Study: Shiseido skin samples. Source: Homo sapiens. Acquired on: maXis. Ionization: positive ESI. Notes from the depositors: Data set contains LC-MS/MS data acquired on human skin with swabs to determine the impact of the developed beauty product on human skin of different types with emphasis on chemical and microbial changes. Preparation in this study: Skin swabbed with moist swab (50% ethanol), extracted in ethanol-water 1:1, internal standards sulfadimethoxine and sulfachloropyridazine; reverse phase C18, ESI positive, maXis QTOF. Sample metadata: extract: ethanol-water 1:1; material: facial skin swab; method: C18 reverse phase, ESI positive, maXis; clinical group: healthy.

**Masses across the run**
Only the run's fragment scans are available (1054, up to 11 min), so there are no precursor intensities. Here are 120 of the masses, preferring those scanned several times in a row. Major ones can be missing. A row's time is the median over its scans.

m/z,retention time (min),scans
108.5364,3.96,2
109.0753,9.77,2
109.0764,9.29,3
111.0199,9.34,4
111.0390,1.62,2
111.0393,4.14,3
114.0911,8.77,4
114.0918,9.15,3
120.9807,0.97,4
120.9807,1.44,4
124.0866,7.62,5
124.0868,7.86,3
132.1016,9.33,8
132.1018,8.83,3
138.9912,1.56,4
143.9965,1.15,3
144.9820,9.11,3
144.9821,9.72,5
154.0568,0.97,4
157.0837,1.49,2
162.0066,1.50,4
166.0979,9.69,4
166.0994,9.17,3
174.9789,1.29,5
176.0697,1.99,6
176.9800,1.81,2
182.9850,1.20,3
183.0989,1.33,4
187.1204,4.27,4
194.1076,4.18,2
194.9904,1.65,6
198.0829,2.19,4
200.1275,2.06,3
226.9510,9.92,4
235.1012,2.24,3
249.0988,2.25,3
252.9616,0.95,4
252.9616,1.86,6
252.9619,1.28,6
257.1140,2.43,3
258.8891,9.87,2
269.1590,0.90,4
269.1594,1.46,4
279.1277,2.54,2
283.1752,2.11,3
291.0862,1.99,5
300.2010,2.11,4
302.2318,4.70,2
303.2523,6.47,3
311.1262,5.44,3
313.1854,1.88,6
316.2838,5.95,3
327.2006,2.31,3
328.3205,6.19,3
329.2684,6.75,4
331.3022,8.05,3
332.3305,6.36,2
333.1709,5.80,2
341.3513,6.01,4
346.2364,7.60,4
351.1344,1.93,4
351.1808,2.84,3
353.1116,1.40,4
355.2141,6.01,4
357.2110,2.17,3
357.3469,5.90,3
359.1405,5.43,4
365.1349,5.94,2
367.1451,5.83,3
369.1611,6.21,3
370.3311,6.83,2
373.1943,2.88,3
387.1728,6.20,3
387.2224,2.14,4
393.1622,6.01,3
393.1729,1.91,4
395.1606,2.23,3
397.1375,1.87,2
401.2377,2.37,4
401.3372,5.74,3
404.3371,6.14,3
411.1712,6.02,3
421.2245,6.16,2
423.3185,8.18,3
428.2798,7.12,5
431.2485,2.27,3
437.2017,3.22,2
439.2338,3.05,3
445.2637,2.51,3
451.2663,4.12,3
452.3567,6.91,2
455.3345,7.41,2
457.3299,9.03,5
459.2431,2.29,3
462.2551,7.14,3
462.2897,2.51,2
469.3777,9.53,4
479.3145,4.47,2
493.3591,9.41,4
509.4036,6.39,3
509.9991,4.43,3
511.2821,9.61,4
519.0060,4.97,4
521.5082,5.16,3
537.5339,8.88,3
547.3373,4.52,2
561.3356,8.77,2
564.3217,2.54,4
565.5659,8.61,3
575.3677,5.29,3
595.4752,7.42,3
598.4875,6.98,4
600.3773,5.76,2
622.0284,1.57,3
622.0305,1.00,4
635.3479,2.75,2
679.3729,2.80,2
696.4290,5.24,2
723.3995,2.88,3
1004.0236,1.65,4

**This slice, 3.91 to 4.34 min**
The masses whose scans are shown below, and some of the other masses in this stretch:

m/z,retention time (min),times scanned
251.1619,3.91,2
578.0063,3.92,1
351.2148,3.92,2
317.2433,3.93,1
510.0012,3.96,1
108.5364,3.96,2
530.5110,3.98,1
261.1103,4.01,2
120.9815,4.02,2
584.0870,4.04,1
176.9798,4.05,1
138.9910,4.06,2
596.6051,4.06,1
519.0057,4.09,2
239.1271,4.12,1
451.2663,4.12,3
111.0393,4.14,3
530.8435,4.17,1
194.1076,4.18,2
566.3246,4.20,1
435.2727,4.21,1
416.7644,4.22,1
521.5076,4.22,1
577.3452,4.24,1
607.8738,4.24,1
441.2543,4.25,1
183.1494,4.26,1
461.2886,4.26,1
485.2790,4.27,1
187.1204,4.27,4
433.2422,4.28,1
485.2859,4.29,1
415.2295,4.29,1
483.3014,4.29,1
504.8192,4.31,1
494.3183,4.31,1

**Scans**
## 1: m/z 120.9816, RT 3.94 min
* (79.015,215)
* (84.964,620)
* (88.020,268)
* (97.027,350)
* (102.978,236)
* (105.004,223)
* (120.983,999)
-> Reads as inorganic or metal-containing ion. A better scan would help confirm this. (p = 0.69)

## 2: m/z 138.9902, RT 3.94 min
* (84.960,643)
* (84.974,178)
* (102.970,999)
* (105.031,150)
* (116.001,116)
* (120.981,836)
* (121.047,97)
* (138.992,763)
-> Reads as inorganic or metal-containing ion. A better scan would help confirm this. (p = 0.62)

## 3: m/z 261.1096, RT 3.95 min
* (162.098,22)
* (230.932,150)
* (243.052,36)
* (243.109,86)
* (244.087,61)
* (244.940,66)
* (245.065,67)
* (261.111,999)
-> Ion formula probably C13H18NaO4+. A better scan would help confirm this.

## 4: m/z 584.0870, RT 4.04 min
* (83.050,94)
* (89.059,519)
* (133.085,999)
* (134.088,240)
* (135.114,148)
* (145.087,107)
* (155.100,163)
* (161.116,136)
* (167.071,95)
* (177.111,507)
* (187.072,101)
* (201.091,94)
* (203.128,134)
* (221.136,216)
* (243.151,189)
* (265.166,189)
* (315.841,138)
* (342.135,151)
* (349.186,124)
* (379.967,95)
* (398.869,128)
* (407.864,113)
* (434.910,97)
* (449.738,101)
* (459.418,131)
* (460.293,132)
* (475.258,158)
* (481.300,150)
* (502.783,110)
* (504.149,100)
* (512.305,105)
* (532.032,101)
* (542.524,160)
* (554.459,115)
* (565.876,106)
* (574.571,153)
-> By mass alone: 89.059 C4H9O2+.

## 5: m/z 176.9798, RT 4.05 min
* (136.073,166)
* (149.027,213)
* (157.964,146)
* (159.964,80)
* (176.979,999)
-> Ion formula probably C6H2NaO5+. This ion alone may not settle the call.

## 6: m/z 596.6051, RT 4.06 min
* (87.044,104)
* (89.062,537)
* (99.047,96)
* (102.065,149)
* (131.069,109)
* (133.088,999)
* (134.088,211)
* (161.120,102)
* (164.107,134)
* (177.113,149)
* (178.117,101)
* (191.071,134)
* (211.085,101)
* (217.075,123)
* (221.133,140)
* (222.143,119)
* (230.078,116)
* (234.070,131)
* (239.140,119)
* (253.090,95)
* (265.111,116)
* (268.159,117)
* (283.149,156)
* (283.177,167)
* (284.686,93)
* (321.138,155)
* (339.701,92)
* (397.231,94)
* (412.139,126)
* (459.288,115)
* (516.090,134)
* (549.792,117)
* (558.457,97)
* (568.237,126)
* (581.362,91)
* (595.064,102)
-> By mass alone: 87.044 C4H7O2+.

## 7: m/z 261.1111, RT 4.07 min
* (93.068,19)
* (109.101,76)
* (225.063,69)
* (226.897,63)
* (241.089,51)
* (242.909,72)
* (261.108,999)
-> Ion formula probably C13H18NaO4+. A better scan would help confirm this.

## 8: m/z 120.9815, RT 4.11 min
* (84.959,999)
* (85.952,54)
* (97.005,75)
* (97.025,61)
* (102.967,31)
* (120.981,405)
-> Reads as inorganic or metal-containing ion. A better scan would help confirm this. (p = 0.76)

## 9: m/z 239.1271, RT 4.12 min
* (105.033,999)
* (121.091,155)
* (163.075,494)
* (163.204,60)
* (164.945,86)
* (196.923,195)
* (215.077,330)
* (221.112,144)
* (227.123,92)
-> Ion formula probably C13H19O4+. (p = 0.51).
Chance of each structure for C13H18O4 [M+H]+: 0.12 2-(2-hydroxypropoxy)propyl benzoate, CC(O)COC(C)COC(=O)c1ccccc1; 0.88 not listed
Annotated peaks: 105.033 C7H5O+; 163.075 C10H11O2+

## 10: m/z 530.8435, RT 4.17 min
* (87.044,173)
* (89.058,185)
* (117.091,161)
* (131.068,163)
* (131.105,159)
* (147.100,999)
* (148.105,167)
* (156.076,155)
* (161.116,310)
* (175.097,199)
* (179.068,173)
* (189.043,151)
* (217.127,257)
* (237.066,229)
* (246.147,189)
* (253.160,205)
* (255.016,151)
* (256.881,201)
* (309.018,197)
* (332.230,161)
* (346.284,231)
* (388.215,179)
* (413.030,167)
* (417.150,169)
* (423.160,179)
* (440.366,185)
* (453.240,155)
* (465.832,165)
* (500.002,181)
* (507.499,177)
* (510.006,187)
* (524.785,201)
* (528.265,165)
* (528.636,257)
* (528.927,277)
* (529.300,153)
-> By mass alone: 89.058 C4H9O2+, 87.044 C4H7O2+.

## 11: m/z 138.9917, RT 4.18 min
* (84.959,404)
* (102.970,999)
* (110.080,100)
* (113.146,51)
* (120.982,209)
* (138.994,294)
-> Probably not a sample metabolite as such: calcium adduct ion, CaCH7O5+. (p = 0.79)

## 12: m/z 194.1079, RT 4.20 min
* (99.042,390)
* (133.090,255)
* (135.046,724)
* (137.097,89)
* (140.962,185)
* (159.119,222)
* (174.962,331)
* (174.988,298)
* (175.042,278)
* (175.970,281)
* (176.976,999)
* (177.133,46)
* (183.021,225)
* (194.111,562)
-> Reads as inorganic or metal-containing ion. A better scan would help confirm this. (p = 0.72)

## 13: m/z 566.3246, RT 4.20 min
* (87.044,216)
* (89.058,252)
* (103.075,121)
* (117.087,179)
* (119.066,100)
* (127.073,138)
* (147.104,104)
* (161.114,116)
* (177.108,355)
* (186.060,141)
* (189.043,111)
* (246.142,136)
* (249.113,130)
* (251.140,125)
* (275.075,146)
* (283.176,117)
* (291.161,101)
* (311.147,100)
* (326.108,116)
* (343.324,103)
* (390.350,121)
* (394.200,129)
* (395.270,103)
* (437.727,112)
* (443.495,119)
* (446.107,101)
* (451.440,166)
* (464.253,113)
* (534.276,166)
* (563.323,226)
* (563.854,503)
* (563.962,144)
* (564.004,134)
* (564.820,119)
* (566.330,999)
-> By mass alone: 89.058 C4H9O2+, 87.044 C4H7O2+.

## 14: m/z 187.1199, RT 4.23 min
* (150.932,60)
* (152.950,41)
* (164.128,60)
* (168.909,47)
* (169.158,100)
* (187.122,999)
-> Ion formula probably C10H16N2Na+. This ion alone may not settle the call.

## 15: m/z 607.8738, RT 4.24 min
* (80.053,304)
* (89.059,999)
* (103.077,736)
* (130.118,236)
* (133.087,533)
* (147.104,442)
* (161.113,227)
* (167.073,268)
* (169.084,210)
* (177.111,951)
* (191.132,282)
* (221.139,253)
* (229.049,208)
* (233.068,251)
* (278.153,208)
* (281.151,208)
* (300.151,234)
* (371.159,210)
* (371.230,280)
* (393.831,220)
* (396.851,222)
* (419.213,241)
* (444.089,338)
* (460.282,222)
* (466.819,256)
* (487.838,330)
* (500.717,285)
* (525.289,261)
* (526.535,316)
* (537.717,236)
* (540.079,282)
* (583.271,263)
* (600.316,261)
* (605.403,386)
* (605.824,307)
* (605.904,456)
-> By mass alone: 103.077 C5H11O2+, 89.059 C4H9O2+.

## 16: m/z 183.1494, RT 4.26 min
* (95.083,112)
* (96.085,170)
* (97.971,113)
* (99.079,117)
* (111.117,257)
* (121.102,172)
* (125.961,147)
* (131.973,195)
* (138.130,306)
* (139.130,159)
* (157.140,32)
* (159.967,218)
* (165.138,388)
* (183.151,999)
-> Likely formula C10H18N2O ([M+H]+, ion C10H19N2O+).

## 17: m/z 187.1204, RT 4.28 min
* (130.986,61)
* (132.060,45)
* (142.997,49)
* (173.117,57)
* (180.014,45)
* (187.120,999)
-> Ion formula C10H16N2Na+; adduct and structure open. This ion alone may not settle the call.

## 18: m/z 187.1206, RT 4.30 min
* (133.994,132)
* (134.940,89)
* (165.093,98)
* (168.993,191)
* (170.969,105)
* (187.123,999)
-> Ion formula C10H16N2Na+; adduct and structure open. This ion alone may not settle the call.

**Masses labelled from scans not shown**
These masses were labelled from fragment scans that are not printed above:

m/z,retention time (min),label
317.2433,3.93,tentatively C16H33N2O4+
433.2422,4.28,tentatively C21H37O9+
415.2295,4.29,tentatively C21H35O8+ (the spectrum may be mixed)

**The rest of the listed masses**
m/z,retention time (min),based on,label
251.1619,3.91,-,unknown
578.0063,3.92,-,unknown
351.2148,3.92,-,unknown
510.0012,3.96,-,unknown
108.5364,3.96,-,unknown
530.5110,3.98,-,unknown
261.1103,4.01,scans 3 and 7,tentatively C13H18NaO4+
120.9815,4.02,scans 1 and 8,probably an inorganic or metal-containing ion
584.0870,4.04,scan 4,unknown
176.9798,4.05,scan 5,tentatively C6H2NaO5+
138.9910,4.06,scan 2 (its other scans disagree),probably an inorganic or metal-containing ion
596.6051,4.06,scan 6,unknown
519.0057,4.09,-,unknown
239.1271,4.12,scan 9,tentatively C13H19O4+
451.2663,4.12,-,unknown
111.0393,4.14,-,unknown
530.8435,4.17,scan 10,unknown
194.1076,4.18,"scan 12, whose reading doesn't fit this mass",unknown
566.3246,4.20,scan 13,unknown
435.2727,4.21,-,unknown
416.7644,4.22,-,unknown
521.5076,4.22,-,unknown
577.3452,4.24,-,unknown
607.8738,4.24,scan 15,unknown
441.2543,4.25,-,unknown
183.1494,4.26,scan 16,probably C10H18N2O [M+H]+
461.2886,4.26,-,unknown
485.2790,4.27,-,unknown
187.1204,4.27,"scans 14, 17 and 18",tentatively C10H16N2Na+
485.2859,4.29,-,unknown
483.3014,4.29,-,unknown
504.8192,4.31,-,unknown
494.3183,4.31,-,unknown